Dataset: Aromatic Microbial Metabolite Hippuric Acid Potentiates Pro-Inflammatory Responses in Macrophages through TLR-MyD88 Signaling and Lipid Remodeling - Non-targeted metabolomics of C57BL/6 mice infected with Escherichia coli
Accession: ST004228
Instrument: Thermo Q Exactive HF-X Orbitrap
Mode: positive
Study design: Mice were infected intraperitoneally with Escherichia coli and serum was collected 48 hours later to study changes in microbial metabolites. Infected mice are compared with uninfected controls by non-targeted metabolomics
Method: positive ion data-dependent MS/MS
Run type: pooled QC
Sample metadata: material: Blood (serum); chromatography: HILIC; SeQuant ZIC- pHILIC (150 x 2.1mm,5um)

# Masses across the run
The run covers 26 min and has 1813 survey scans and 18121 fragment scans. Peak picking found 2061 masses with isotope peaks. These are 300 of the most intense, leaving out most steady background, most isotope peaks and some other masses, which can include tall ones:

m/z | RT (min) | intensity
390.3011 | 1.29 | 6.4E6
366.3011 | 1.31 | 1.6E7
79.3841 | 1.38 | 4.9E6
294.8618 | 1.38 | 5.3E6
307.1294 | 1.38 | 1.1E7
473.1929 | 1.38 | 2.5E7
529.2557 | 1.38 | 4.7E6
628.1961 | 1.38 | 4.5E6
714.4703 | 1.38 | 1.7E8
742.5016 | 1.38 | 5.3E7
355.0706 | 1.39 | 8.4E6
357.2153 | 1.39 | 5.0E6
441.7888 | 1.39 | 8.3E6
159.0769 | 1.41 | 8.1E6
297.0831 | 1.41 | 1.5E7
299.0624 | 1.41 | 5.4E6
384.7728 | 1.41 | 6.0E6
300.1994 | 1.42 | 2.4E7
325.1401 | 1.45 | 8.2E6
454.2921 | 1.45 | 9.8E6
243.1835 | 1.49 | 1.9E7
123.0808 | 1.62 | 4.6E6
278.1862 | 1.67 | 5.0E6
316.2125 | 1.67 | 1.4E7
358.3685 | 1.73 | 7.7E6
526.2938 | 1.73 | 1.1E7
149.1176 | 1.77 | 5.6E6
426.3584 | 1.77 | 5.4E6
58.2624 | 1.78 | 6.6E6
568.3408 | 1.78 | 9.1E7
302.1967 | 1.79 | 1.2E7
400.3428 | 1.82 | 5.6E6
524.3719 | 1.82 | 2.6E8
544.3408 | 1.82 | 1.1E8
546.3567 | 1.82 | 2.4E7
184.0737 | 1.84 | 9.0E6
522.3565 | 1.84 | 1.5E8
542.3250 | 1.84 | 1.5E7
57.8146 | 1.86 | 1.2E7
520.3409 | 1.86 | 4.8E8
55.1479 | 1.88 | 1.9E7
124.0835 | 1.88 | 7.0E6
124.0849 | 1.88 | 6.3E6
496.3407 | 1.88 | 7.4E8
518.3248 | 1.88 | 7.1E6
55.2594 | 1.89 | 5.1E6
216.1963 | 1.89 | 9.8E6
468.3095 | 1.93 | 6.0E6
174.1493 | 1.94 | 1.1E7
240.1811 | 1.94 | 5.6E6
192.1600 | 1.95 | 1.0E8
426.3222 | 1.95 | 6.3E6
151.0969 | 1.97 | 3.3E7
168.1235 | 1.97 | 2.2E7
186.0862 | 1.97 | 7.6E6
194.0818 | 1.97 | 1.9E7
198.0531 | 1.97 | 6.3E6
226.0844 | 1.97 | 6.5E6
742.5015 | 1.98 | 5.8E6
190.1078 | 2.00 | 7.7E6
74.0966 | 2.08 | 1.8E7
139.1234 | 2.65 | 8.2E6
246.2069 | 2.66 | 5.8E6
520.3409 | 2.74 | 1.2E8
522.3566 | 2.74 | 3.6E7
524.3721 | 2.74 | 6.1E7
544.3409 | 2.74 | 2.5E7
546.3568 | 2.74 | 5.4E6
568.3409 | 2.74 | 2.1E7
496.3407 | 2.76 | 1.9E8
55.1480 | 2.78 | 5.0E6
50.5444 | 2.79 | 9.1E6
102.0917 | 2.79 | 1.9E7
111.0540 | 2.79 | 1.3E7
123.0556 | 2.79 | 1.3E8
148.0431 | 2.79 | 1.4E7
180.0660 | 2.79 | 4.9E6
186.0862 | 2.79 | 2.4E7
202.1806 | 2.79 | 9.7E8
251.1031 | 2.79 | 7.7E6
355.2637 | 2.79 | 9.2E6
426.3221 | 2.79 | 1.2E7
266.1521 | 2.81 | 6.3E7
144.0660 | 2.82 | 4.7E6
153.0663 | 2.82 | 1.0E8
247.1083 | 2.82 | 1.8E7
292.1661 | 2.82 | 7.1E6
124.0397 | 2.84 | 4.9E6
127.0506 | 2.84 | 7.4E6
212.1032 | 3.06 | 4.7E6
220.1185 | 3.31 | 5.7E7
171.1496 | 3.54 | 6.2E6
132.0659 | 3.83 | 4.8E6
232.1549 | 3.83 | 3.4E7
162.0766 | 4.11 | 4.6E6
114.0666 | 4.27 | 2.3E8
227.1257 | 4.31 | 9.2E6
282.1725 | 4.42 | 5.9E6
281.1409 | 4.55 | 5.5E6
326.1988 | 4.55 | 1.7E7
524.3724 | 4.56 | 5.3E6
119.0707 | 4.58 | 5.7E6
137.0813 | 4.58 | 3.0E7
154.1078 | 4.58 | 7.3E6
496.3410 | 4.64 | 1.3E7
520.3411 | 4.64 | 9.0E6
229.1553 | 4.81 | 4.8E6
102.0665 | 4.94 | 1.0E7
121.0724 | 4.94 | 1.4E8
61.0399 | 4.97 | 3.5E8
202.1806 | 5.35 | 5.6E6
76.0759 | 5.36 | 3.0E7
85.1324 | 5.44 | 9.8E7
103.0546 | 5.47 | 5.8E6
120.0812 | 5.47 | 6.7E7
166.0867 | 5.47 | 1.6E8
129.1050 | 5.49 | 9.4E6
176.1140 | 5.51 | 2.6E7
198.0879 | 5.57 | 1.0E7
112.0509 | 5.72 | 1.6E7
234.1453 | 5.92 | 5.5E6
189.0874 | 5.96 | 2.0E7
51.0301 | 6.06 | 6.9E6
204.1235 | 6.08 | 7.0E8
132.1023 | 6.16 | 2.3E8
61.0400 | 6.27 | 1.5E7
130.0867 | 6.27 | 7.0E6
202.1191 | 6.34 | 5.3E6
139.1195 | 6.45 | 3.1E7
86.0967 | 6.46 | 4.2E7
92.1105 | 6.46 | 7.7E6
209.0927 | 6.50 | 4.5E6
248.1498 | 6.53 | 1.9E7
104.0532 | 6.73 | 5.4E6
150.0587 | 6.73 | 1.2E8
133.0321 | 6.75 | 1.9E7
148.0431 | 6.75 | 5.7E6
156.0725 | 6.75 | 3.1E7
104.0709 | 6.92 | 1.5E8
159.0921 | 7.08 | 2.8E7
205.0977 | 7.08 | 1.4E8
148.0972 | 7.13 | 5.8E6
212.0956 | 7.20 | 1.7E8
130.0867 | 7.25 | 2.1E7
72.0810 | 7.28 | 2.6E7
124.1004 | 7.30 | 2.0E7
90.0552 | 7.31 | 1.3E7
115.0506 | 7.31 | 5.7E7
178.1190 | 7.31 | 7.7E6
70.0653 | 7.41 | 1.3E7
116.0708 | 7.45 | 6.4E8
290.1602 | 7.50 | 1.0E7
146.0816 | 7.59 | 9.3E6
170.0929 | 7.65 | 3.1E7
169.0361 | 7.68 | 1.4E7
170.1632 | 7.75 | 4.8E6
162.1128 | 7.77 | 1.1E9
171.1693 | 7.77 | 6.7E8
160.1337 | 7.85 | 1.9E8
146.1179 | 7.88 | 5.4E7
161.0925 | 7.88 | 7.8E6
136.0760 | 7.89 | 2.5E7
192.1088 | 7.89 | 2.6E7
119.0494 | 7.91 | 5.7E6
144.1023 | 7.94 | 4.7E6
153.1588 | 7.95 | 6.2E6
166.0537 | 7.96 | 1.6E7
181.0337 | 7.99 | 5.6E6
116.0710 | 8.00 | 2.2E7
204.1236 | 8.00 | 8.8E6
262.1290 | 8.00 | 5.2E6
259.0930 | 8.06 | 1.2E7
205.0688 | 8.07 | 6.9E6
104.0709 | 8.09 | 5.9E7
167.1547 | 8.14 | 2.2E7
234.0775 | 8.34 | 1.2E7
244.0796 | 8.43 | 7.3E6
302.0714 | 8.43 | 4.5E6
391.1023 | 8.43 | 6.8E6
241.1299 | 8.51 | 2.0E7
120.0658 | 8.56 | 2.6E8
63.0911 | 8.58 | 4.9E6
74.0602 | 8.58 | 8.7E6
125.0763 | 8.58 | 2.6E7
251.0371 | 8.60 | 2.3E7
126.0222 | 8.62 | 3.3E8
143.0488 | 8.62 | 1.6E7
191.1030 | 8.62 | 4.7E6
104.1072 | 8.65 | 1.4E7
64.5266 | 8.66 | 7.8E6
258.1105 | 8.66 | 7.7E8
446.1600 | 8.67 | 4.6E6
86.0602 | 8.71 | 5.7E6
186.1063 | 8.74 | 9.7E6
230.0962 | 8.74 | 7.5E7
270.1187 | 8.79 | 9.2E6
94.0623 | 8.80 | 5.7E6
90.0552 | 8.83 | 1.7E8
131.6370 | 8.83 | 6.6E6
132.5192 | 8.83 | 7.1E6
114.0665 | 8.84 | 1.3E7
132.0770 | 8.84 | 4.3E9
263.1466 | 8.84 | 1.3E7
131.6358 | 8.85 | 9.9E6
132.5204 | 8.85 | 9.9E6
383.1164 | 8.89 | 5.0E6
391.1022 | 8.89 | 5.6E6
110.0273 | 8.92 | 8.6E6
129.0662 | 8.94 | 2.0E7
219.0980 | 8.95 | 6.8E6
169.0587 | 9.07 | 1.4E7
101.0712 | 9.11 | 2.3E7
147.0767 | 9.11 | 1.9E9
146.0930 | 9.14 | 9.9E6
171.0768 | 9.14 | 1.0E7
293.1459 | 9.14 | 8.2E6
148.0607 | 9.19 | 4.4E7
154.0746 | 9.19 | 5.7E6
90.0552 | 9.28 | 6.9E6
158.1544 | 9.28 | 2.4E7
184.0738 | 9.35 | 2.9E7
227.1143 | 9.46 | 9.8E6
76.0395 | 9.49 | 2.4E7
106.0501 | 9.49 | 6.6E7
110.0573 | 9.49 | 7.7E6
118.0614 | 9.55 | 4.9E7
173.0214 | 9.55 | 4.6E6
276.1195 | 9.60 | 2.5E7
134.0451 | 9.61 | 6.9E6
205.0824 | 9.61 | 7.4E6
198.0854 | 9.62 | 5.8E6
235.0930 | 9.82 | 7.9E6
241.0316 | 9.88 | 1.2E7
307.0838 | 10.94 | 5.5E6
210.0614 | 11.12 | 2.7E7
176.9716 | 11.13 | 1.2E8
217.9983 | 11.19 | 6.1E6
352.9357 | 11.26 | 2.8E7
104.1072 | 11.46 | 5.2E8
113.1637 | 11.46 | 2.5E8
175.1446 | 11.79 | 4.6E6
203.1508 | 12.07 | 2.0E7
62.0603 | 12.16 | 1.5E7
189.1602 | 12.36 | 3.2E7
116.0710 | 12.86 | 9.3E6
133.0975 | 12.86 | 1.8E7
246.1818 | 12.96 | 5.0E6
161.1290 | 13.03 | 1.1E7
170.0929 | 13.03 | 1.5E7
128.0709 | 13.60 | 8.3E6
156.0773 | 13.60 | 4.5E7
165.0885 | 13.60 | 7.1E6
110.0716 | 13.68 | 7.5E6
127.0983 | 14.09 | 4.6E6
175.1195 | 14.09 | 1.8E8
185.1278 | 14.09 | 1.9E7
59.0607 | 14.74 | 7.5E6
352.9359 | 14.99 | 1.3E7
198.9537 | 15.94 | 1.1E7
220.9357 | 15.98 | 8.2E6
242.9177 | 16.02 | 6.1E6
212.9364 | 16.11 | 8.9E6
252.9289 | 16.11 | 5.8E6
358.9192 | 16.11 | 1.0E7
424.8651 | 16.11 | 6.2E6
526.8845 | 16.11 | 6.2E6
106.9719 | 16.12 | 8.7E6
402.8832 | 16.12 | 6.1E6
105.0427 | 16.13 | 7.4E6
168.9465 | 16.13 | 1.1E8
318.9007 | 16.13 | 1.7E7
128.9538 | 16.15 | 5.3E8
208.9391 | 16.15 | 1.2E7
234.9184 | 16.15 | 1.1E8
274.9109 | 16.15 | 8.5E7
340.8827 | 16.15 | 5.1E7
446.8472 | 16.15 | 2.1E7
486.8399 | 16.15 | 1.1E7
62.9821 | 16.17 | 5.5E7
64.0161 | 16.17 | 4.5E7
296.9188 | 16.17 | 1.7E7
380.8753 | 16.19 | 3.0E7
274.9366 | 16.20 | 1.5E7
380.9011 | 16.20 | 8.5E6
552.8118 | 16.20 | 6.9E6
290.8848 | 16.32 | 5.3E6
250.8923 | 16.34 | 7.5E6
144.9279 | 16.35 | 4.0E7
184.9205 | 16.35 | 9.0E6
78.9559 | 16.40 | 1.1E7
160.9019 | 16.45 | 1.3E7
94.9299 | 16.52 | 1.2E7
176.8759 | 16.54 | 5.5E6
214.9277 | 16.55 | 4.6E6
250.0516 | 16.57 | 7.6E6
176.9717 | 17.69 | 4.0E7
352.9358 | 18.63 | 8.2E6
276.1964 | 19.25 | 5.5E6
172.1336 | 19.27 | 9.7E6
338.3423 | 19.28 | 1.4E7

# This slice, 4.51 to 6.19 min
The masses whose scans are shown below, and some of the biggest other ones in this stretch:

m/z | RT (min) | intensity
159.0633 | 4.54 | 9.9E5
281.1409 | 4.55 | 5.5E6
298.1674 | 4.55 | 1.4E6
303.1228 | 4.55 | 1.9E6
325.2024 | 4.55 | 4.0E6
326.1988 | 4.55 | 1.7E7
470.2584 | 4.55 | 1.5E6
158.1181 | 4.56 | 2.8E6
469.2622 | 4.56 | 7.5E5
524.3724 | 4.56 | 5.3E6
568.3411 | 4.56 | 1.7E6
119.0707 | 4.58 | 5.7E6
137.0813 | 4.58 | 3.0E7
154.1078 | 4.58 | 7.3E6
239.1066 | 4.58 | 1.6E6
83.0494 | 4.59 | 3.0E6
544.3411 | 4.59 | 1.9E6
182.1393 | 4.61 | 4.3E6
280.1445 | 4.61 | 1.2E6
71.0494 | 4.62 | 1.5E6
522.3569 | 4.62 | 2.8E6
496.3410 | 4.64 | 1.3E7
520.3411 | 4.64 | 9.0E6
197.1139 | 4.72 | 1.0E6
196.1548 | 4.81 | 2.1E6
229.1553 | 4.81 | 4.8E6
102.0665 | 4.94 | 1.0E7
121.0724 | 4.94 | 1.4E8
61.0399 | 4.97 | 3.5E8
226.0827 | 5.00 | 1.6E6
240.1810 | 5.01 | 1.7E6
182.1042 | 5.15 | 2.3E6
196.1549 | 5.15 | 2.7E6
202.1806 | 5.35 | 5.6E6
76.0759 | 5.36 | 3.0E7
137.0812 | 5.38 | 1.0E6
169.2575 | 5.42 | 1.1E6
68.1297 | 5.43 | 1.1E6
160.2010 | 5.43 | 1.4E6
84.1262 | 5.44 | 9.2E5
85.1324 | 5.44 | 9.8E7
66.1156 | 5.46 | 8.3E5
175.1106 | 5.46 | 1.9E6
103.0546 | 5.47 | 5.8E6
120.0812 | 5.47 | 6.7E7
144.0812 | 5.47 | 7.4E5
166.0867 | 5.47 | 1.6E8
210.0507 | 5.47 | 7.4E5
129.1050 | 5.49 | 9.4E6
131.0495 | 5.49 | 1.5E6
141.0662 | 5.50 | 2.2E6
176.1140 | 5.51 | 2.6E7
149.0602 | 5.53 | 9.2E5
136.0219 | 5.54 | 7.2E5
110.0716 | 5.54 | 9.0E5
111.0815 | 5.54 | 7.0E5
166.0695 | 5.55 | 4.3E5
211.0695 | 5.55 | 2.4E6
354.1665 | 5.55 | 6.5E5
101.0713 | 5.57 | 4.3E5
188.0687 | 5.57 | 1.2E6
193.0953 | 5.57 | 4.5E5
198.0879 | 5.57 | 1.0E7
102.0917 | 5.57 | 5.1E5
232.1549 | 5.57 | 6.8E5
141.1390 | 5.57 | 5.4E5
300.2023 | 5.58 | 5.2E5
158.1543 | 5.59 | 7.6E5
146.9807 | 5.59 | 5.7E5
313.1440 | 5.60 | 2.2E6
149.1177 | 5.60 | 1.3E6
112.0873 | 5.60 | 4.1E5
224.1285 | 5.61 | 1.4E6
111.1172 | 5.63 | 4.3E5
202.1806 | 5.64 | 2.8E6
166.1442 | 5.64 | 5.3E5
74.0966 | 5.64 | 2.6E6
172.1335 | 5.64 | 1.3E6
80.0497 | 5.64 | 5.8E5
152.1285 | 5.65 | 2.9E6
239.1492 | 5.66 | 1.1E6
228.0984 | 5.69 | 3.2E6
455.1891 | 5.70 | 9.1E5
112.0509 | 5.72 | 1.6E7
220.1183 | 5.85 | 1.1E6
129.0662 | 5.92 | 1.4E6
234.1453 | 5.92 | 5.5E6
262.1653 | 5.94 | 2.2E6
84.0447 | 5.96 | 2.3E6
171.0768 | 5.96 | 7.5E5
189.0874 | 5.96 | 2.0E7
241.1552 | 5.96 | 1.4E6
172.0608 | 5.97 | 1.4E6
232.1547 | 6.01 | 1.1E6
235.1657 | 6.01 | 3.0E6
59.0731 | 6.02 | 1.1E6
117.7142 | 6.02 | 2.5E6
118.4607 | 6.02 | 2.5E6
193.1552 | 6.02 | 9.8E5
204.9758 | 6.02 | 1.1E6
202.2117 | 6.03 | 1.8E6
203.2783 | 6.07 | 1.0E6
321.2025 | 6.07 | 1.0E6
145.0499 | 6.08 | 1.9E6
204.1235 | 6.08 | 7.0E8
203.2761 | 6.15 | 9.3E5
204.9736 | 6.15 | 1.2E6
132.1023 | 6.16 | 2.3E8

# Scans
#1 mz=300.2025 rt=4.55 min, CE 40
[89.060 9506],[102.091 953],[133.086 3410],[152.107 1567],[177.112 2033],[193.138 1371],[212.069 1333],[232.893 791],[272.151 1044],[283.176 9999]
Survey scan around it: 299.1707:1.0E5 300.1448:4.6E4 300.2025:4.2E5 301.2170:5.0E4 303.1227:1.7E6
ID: [M+NH4]+ of C12H26O7; probably Hexaethylene glycol, OCCOCCOCCOCCOCCOCCO or a near isomer.
Annotated peaks:
  283.176 C12H27O7+
  152.107 C9H14NO+
  133.086 C6H13O3+
  89.060 C4H9O2+
Ranked candidates for C12H26O7 [M+NH4]+:
  Hexaethylene glycol, OCCOCCOCCOCCOCCOCCO 0.42
  other 0.58

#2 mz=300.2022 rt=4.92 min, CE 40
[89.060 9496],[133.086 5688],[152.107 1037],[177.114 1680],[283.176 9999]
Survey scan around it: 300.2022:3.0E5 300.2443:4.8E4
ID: Best structure, with high confidence: Hexaethylene glycol, OCCOCCOCCOCCOCCOCCO (C12H26O7, [M+NH4]+). Class: Organooxygen compounds.
Annotated peaks:
  283.176 C12H27O7+
  152.107 C9H14NO+
  133.086 C6H13O3+ (piece *CCOCCOCCO)
  89.060 C4H9O2+ (piece *CCOCCO)
Ranked candidates for C12H26O7 [M+NH4]+:
  Hexaethylene glycol, OCCOCCOCCOCCOCCOCCO 0.94
  other 0.06

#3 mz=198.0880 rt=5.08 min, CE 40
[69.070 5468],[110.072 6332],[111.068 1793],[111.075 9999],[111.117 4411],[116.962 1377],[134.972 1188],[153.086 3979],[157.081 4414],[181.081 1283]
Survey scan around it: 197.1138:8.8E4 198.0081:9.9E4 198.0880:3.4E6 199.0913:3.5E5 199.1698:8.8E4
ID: Ion formula probably C8H12N3O3+.

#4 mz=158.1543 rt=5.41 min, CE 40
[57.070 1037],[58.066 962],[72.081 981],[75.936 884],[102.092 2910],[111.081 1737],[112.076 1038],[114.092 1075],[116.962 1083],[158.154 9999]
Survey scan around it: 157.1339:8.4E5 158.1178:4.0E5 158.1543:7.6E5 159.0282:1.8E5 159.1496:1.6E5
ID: Likely formula C9H19NO ([M+H]+, ion C9H20NO+). The spectrum may be mixed.
Annotated peaks:
  158.154 C9H20NO+ precursor
  114.092 C6H12NO+
  102.092 C5H12NO+
  72.081 C4H10N+
  58.066 C3H8N+
  57.070 C4H9+

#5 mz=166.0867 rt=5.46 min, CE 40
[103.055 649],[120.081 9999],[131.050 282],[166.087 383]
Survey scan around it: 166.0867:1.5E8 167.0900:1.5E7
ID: Phenylalanine, C9H11NO2, [M+H]+, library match (level 2). SMILES NC(Cc1ccccc1)C(=O)O.
Annotated peaks:
  166.087 C9H12NO2+ precursor
  131.050 C9H7O+
  120.081 C8H10N+
  103.055 C8H7+

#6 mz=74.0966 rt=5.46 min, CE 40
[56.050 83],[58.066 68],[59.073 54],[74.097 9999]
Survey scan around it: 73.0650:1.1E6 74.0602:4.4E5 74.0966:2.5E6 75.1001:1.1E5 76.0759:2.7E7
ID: Likely formula C4H11N ([M+H]+, ion C4H12N+). Class: Organonitrogen compounds.
Annotated peaks:
  74.097 C4H12N+ precursor
  58.066 C3H8N+
Ranked candidates:
  N-Butylamine, CCCCN as [M+H]+ 0.18
  N,N-Dimethylethylamine, CCN(C)C as [M+H]+ 0.13
  Tetramethylammonium, C[N+](C)(C)C as [M]+ 0.10
  Isobutylamine, CC(C)CN as [M+H]+ 0.10
  other 0.49

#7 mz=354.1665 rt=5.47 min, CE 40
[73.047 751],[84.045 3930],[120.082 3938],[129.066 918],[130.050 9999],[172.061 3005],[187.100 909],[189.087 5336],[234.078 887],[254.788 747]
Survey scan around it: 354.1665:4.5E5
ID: Ion formula probably C16H24N3O6+.
Annotated peaks:
  189.087 C7H13N2O4+
  172.061 C7H10NO4+
  130.050 C5H8NO3+
  129.066 C5H9N2O2+
  120.082 C8H10N+
  84.045 C4H6NO+

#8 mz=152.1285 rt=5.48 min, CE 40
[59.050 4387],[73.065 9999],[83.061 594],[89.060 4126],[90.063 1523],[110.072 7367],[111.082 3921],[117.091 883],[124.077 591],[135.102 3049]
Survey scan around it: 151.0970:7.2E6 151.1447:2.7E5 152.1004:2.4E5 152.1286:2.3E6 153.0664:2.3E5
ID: Likely formula C6H14O3 ([M+NH4]+, ion C6H18NO3+). Class: Organooxygen compounds.
Annotated peaks:
  135.102 C6H15O3+
  117.091 C6H13O2+
  89.060 C4H9O2+
  73.065 C4H9O+
  59.050 C3H7O+
Ranked candidates for C6H14O3 [M+NH4]+:
  2-(2-Ethoxyethoxy)ethanol, CCOCCOCCO 0.41
  3-(3-hydroxypropoxy)propan-1-ol, OCCCOCCCO 0.04
  other 0.55

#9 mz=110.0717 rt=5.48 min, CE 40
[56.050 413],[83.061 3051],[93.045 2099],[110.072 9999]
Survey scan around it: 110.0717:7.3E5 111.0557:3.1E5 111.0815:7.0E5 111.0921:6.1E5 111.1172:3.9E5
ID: Ion formula C5H8N3+; adduct and structure open. May be an in-source fragment.
Annotated peaks:
  110.072 C5H8N3+ precursor
  93.045 C5H5N2+
  83.061 C4H7N2+
  56.050 C3H6N+

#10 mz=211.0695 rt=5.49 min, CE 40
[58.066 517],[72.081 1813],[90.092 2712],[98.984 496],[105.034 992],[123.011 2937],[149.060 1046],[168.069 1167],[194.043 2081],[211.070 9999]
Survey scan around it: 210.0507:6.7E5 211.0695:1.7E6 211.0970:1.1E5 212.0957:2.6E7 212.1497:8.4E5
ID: Ion formula C7H12N2NaO4+; adduct and structure open. Class: Carboxylic acids and derivatives.
Annotated peaks:
  211.070 C7H12N2NaO4+ precursor
  194.043 C7H9NNaO4+
  105.034 C7H5O+
  90.092 C4H12NO+
  72.081 C4H10N+
  58.066 C3H8N+

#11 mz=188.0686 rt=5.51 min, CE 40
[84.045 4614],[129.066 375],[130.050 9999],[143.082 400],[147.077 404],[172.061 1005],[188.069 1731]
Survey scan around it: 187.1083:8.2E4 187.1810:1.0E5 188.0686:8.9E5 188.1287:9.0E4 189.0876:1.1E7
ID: Appears at about the same time as scan 5, and together they fit one molecule, C9H11NO2, as [M+H]+ there and [M+Na]+ here. The ion is then C9H11NNaO2+.

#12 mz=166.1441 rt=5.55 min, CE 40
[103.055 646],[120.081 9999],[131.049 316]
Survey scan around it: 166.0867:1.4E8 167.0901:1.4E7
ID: Unassigned. The spectrum may be mixed.

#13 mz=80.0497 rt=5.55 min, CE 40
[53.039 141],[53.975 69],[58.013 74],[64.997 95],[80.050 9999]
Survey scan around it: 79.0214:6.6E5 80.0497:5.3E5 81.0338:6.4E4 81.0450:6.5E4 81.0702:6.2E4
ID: Ion formula C5H6N+; adduct and structure open.

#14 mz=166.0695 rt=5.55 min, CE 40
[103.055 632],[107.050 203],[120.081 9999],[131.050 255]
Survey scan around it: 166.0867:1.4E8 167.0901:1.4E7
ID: Ion formula C9H12NS+; adduct and structure open.
Annotated peaks:
  120.081 C8H10N+
  103.055 C8H7+

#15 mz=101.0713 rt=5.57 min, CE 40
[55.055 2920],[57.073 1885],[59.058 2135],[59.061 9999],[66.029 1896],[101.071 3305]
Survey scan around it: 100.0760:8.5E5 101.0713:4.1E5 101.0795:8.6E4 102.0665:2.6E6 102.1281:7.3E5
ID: Mass differences fit C2H2O to 59.061. Fragments with one fitting formula: 59.061 C2H7N2+, 55.055 C4H7+. Tentative formulas, best first: C4H9N2O+ 0.22. The spectrum may be mixed.

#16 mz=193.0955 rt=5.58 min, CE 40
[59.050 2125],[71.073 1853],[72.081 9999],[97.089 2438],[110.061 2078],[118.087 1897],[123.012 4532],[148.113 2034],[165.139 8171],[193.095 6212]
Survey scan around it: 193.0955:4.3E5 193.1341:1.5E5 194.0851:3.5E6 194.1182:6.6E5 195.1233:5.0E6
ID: Ion formula probably C8H14N2NaO2+. Another ion of the same compound would help confirm this.
Annotated peaks:
  193.095 C8H14N2NaO2+ precursor
  118.087 C5H12NO2+
  110.061 C6H8NO+
  72.081 C4H10N+
  59.050 C3H7O+

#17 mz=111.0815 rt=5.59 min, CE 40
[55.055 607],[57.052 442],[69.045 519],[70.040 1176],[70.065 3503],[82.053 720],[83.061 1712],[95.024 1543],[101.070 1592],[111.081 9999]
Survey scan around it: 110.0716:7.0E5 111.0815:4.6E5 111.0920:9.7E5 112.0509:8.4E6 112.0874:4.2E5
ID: Fragments with one fitting formula: 70.040 C2H4N3+, 55.055 C4H7+. The spectrum may be mixed.

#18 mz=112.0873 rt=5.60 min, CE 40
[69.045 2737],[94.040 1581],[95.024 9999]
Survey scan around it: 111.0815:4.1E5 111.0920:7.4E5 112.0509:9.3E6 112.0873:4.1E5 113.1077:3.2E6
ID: Likely formula C5H9N3 ([M+H]+, ion C5H10N3+). The spectrum may be mixed.

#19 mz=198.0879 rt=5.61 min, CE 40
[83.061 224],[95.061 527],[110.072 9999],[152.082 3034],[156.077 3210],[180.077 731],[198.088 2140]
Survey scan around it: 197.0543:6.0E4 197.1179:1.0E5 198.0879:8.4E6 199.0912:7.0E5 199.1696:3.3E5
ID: [M+H]+, C8H11N3O3, CC(=O)NC(Cc1cnc[nH]1)C(=O)O, N-Acetylhistidine [level 2].
Annotated peaks:
  198.088 C8H12N3O3+ precursor
  180.077 C8H10N3O2+
  156.077 C6H10N3O2+
  152.082 C7H10N3O+
  110.072 C5H8N3+ histidine immonium
  95.061 C5H7N2+

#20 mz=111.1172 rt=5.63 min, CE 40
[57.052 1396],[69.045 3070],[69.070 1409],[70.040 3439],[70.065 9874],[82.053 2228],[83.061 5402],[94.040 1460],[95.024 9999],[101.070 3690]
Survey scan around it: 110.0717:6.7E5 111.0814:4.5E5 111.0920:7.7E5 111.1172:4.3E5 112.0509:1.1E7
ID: Fragments with one fitting formula: 69.070 C5H9+. The spectrum may be mixed.

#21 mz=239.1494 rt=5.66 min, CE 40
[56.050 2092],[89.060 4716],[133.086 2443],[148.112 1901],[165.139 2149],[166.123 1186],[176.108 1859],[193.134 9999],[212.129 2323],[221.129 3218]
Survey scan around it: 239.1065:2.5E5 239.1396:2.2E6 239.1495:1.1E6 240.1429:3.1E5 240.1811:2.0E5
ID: Fragments with one fitting formula: 166.123 C10H16NO+, 165.139 C10H17N2+, 133.086 C6H13O3+, 89.060 C4H9O2+, 56.050 C3H6N+. Often a marker: 133.086 (polyethylene glycol unit), 89.060 (polyethylene glycol unit); isomers are possible. The spectrum may be mixed.

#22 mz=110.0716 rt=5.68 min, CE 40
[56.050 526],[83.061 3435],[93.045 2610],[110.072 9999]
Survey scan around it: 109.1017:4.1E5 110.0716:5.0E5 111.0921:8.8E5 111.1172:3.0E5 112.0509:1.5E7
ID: Ion formula C5H8N3+; adduct and structure open. May be an in-source fragment.
Annotated peaks:
  110.072 C5H8N3+ precursor
  93.045 C5H5N2+
  83.061 C4H7N2+
  56.050 C3H6N+

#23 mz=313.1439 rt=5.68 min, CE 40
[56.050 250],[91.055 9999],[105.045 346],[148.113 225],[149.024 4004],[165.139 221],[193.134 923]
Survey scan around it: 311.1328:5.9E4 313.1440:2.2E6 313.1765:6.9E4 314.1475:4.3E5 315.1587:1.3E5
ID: [M+H]+ of C19H20O4; probably Benzyl butyl phthalate, CCCCOC(=O)c1ccccc1C(=O)OCc1ccccc1 or a near isomer. Class: Benzene and substituted derivatives.
Annotated peaks:
  149.024 C8H5O3+
  91.055 C7H7+

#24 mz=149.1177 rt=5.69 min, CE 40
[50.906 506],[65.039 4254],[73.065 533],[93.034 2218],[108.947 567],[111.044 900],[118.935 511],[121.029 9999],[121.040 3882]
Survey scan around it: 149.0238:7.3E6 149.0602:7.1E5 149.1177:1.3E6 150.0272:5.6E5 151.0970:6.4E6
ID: Ion formula probably C7H17O3+. The spectrum may be mixed.

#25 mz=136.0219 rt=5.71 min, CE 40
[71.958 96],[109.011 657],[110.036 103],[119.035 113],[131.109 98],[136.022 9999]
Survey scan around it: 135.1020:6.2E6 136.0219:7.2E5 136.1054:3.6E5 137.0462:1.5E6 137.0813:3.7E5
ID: Ion formula C7H6NS+; adduct and structure open.
Annotated peaks:
  136.022 C7H6NS+ precursor
  109.011 C6H5S+

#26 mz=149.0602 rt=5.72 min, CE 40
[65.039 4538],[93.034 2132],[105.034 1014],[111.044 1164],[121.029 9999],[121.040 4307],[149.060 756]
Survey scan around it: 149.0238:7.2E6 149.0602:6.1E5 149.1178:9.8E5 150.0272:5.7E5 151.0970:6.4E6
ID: Ion formula C9H9O2+; adduct and structure open.
Annotated peaks:
  149.060 C9H9O2+ precursor
  121.029 C7H5O2+
  111.044 C6H7O2+
  105.034 C7H5O+
  93.034 C6H5O+
  65.039 C5H5+
Ranked candidates for C9H10O3 [M+H-H2O]+:
  Ethyl salicylate, CCOC(=O)c1ccccc1O 0.20
  2-Ethoxybenzoic acid, CCOc1ccccc1C(=O)O 0.03
  other 0.77

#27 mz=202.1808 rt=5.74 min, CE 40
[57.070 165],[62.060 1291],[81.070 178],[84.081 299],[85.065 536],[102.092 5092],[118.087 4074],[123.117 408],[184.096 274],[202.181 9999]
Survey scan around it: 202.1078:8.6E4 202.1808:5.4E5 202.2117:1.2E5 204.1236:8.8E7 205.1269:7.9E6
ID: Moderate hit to 4-Hydroxy-1-(2-hydroxyethyl)-2,2,6,6-tetramethylpiperidine, CC1(C)CC(O)CC(C)(C)N1CCO; C11H23NO2 as [M+H]+. The formula is firmer than the structure.
Annotated peaks:
  202.181 C11H24NO2+ precursor
  123.117 C9H15+
  102.092 C5H12NO+
  85.065 C5H9O+
  84.081 C5H10N+
  81.070 C6H9+
  62.060 C2H8NO+

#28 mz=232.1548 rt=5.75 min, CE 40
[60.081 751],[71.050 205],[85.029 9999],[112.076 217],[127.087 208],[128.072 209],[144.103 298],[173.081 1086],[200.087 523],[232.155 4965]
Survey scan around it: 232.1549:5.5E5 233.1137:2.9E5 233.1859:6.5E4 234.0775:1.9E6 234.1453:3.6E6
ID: CAR 4:0, C11H22NO4, [M]+ (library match). Class: acylcarnitine.
Annotated peaks:
  232.155 C11H22NO4+ precursor
  173.081 C8H13O4+
  144.103 C7H14NO2+
  85.029 C4H5O2+
  71.050 C4H7O+
  60.081 C3H10N+

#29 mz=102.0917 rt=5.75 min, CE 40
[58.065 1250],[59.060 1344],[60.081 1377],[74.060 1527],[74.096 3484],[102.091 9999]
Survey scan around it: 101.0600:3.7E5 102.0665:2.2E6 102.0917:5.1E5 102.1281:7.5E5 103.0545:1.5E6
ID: Ion formula C5H12NO+; adduct and structure open.
Annotated peaks:
  102.091 C5H12NO+ precursor
  74.096 C4H12N+
  74.060 C3H8NO+
  60.081 C3H10N+
  58.065 C3H8N+

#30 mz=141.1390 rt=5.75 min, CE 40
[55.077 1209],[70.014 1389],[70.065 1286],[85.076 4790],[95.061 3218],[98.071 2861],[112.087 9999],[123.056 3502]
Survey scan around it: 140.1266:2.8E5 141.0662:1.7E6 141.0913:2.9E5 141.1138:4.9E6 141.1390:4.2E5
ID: Ion formula probably C8H17N2+. Much of the strong signal is not assigned to this ion. The spectrum may be mixed.

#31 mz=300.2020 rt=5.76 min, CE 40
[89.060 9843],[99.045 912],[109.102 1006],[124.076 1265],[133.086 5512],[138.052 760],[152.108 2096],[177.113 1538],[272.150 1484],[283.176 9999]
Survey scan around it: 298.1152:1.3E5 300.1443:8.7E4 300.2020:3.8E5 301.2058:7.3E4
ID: Ion formula C12H30NO7+; adduct and structure open.
Annotated peaks:
  283.176 C12H27O7+
  152.108 C9H14NO+
  133.086 C6H13O3+
  109.102 C8H13+
  99.045 C5H7O2+
  89.060 C4H9O2+

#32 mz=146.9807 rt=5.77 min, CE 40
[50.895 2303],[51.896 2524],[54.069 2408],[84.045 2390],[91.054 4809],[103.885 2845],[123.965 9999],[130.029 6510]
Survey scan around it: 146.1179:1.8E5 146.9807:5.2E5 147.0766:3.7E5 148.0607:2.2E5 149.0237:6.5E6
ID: No annotation.

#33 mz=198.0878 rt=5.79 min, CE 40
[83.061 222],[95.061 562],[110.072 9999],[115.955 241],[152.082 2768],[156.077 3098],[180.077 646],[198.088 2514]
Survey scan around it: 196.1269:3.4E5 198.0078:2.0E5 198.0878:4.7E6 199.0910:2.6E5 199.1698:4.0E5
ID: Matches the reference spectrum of N-Acetylhistidine. Formula C8H11N3O3, ion [M+H]+, structure CC(=O)NC(Cc1cnc[nH]1)C(=O)O. Belongs to Carboxylic acids and derivatives.
Annotated peaks:
  198.088 C8H12N3O3+ precursor
  180.077 C8H10N3O2+
  156.077 C6H10N3O2+
  152.082 C7H10N3O+
  110.072 C5H8N3+ histidine immonium
  95.061 C5H7N2+

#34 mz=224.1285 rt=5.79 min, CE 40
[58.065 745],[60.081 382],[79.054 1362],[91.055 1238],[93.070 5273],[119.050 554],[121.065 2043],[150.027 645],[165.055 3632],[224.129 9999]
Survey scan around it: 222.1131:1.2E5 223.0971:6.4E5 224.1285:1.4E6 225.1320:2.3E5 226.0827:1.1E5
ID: Ion formula C12H18NO3+; adduct and structure open.
Annotated peaks:
  224.129 C12H18NO3+ precursor
  165.055 C9H9O3+
  121.065 C8H9O+
  119.050 C8H7O+
  93.070 C7H9+
  91.055 C7H7+
  79.054 C6H7+
  60.081 C3H10N+
  58.065 C3H8N+
Ranked candidates for C12H18NO3 [M]+:
  tyrosine betaine, C[N+](C)(C)C(Cc1ccc(O)cc1)C(=O)O 0.10
  C[N+](C)(C)CC(OC(=O)O)c1ccccc1 (in silico) 0.05
  other 0.85

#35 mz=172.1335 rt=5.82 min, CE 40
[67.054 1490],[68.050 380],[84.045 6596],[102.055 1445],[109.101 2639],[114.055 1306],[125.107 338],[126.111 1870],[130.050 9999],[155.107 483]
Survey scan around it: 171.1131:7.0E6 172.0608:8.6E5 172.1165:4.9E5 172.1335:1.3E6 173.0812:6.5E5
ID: Likely formula C9H17NO2 ([M+H]+, ion C9H18NO2+). The spectrum may be mixed.
Annotated peaks:
  155.107 C9H15O2+
  114.055 C5H8NO2+
  109.101 C8H13+
  102.055 C4H8NO2+
  84.045 C4H6NO+
  67.054 C5H7+

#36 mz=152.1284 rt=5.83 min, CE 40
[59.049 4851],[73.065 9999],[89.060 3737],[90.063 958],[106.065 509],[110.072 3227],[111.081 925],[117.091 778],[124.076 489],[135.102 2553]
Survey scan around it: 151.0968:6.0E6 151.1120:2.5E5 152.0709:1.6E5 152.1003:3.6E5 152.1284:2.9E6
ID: [M+NH4]+ of C6H14O3, probably 2-(2-Ethoxyethoxy)ethanol, CCOCCOCCO.
Annotated peaks:
  135.102 C6H15O3+
  117.091 C6H13O2+
  89.060 C4H9O2+
  73.065 C4H9O+ (piece *CCOCC)
  59.049 C3H7O+
Ranked candidates for C6H14O3 [M+NH4]+:
  2-(2-Ethoxyethoxy)ethanol, CCOCCOCCO 0.75
  other 0.25

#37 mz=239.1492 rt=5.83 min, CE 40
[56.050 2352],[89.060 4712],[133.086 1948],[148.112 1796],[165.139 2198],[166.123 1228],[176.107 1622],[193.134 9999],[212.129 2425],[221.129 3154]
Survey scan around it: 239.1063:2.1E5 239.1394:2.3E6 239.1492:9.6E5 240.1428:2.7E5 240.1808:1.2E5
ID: Fragments with one fitting formula: 166.123 C10H16NO+, 165.139 C10H17N2+, 133.086 C6H13O3+, 89.060 C4H9O2+, 56.050 C3H6N+. Often a marker: 133.086 (polyethylene glycol unit), 89.060 (polyethylene glycol unit); isomers are possible. The spectrum may be mixed.

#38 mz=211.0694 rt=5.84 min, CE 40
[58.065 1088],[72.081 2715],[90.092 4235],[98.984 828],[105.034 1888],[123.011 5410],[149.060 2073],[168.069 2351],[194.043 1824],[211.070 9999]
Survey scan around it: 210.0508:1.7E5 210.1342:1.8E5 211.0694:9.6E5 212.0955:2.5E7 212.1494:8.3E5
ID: Ion formula C7H12N2NaO4+; adduct and structure open.
Annotated peaks:
  211.070 C7H12N2NaO4+ precursor
  194.043 C7H9NNaO4+
  105.034 C7H5O+
  90.092 C4H12NO+
  72.081 C4H10N+
  58.065 C3H8N+

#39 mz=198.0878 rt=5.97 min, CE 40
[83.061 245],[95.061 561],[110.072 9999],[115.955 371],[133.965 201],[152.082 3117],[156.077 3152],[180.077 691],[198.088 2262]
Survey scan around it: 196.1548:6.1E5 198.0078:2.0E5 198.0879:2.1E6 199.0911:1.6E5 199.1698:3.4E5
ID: Level 2: N-Acetylhistidine | C8H11N3O3 | [M+H]+ | CC(=O)NC(Cc1cnc[nH]1)C(=O)O. Compound class: Organic acids and derivatives > Carboxylic acids and derivatives.
Annotated peaks:
  198.088 C8H12N3O3+ precursor
  180.077 C8H10N3O2+
  156.077 C6H10N3O2+
  152.082 C7H10N3O+
  110.072 C5H8N3+ histidine immonium
  95.061 C5H7N2+

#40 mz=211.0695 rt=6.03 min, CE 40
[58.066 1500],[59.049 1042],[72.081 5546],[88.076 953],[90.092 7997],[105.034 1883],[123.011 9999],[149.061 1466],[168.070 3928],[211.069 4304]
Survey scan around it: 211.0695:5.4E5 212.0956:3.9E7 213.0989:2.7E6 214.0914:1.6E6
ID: Ion formula C7H12N2NaO4+; adduct and structure open.
Annotated peaks:
  211.069 C7H12N2NaO4+ precursor
  105.034 C7H5O+
  90.092 C4H12NO+
  88.076 C4H10NO+
  72.081 C4H10N+
  59.049 C3H7O+
  58.066 C3H8N+

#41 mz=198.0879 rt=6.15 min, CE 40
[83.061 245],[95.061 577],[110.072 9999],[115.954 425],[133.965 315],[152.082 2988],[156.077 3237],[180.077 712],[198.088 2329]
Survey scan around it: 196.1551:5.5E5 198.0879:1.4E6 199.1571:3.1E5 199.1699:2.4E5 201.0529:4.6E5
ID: Level 2: N-Acetylhistidine | C8H11N3O3 | [M+H]+ | CC(=O)NC(Cc1cnc[nH]1)C(=O)O.
Annotated peaks:
  198.088 C8H12N3O3+ precursor
  180.077 C8H10N3O2+
  156.077 C6H10N3O2+
  152.082 C7H10N3O+
  110.072 C5H8N3+ histidine immonium
  95.061 C5H7N2+

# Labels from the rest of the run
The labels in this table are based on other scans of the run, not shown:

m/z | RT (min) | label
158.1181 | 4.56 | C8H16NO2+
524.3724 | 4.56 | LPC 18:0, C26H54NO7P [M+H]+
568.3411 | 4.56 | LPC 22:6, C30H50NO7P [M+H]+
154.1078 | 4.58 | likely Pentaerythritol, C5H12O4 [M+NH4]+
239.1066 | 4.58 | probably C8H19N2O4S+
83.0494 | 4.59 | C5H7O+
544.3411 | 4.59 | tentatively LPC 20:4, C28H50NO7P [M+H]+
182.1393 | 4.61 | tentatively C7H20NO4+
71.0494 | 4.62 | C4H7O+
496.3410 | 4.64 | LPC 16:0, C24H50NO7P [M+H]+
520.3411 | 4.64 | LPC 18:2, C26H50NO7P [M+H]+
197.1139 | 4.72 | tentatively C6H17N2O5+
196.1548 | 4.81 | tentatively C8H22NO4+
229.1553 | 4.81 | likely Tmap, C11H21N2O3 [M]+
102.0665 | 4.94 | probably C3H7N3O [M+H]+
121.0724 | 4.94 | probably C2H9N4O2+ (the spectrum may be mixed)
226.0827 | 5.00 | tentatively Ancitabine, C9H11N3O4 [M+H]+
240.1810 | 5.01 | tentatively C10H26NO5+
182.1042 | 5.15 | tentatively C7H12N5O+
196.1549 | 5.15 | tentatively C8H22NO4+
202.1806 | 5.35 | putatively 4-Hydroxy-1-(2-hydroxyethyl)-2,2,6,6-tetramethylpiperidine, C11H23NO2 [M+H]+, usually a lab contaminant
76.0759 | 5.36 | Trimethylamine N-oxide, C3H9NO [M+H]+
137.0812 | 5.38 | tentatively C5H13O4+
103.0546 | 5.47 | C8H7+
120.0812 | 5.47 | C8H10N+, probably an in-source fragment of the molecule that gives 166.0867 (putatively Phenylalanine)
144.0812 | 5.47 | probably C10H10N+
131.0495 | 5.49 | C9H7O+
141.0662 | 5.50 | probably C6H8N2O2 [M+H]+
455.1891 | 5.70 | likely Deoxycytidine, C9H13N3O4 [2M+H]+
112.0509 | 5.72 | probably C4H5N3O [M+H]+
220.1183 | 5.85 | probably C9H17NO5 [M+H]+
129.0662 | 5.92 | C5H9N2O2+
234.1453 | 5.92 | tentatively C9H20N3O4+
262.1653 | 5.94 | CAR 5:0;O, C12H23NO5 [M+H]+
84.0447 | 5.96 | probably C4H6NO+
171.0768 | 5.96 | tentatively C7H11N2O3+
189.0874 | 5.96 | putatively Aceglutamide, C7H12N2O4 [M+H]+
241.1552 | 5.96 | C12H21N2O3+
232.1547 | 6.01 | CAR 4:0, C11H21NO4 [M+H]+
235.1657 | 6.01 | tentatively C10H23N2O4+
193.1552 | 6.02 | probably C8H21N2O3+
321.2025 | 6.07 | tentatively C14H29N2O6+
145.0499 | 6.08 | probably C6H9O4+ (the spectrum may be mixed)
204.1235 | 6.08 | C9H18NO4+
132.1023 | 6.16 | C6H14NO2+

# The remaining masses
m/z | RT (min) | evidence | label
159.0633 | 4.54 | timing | probably [M+Na]+ of the molecule that gives 154.1078 (likely Pentaerythritol)
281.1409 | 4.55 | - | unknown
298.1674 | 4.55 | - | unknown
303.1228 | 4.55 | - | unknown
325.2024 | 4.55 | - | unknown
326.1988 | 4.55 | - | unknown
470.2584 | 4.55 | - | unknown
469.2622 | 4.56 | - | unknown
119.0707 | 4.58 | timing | probably [M+H-H2O]+ of the molecule that gives 154.1078 (likely Pentaerythritol)
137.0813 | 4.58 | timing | probably [M+H]+ of the molecule that gives 154.1078 (likely Pentaerythritol)
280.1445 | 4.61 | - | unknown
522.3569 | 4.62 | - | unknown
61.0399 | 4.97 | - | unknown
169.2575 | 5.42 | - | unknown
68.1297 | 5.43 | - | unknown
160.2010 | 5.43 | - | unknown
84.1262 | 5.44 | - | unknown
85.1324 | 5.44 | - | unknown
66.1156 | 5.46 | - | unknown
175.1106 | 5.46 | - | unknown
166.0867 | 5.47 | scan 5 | putatively Phenylalanine, C9H11NO2 [M+H]+
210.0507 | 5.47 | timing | probably [M+2Na-H]+ of the molecule that gives 166.0867 (putatively Phenylalanine)
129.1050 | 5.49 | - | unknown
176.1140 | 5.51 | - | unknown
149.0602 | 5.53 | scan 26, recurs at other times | C9H9O2+ (perhaps background, or a peak's tail)
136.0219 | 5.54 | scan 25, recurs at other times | C7H6NS+ (perhaps background, or a peak's tail)
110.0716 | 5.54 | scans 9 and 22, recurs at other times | C5H8N3+ (perhaps background, or a peak's tail)
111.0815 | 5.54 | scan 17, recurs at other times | unknown (perhaps background, or a peak's tail)
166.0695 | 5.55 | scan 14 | C9H12NS+
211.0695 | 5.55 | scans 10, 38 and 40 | C7H12N2NaO4+
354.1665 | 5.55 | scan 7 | tentatively C16H24N3O6+
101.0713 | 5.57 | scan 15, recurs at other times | unknown (perhaps background, or a peak's tail)
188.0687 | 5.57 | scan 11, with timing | probably [M+Na]+ of the molecule that gives 166.0867 (putatively Phenylalanine)
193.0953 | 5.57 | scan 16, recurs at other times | tentatively C8H14N2NaO2+ (perhaps background, or a peak's tail)
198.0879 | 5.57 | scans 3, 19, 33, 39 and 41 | putatively N-Acetylhistidine, C8H11N3O3 [M+H]+
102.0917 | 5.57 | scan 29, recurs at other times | C5H12NO+ (perhaps background, or a peak's tail)
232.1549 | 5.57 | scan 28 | putatively CAR 4:0, C11H22NO4 [M]+
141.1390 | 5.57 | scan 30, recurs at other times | tentatively C8H17N2+ (the spectrum may be mixed) (perhaps background, or a peak's tail)
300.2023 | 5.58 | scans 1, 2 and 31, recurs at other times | likely Hexaethylene glycol or an isomer, C12H26O7 [M+NH4]+, usually a lab contaminant (perhaps background, or a peak's tail)
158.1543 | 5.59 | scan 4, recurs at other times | probably C9H19NO [M+H]+ (the spectrum may be mixed) (perhaps background, or a peak's tail)
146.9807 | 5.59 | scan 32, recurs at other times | unknown (perhaps background, or a peak's tail)
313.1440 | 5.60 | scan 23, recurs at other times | likely Benzyl butyl phthalate or an isomer, C19H20O4 [M+H]+, usually a lab contaminant (perhaps background, or a peak's tail)
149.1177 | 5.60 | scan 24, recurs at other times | tentatively C7H17O3+ (the spectrum may be mixed) (perhaps background, or a peak's tail)
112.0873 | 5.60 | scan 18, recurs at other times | probably C5H9N3 [M+H]+ (the spectrum may be mixed) (perhaps background, or a peak's tail)
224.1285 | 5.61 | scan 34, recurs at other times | C12H18NO3+ (perhaps background, or a peak's tail)
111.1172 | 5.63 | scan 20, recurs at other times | unknown (perhaps background, or a peak's tail)
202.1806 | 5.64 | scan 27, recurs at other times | tentatively 4-Hydroxy-1-(2-hydroxyethyl)-2,2,6,6-tetramethylpiperidine or an isomer, C11H23NO2 [M+H]+, usually a lab contaminant (perhaps background, or a peak's tail)
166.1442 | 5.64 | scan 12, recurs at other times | unknown (perhaps background, or a peak's tail)
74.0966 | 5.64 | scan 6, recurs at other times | probably C4H11N [M+H]+ (perhaps background, or a peak's tail)
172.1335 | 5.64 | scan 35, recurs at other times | probably C9H17NO2 [M+H]+ (the spectrum may be mixed) (perhaps background, or a peak's tail)
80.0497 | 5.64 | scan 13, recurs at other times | probably C5H6N+ (perhaps background, or a peak's tail)
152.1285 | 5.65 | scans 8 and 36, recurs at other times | likely 2-(2-Ethoxyethoxy)ethanol, C6H14O3 [M+NH4]+, usually a lab contaminant (perhaps background, or a peak's tail)
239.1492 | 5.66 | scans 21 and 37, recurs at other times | unknown (perhaps background, or a peak's tail)
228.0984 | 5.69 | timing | probably [M+H]+ of the molecule that gives 455.1891 (likely Deoxycytidine)
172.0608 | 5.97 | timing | probably [M+H-NH3]+ of the molecule that gives 189.0874 (putatively Aceglutamide)
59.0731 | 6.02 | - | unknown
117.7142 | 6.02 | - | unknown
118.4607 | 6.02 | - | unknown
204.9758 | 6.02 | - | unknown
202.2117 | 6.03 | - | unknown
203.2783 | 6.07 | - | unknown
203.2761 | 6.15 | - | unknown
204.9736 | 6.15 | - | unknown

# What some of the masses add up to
- At 4.58 min, 4 masses probably come from one molecule, likely Pentaerythritol (C5H12O4): 154.1078 [M+NH4]+, 137.0813 [M+H]+, 159.0633 [M+Na]+ and 119.0707 [M+H-H2O]+.
- At 5.47 min, 4 masses probably come from one molecule, putatively Phenylalanine (C9H11NO2): 166.0867 [M+H]+, 188.0687 [M+Na]+, 210.0507 [M+2Na-H]+ and 120.0812 fragment.
- At 5.70 min, 2 masses probably come from one molecule, likely Deoxycytidine (C9H13N3O4): 455.1891 [2M+H]+ and 228.0984 [M+H]+.
- At 5.96 min, 2 masses probably come from one molecule, putatively Aceglutamide (C7H12N2O4): 189.0874 [M+H]+ and 172.0608 [M+H-NH3]+.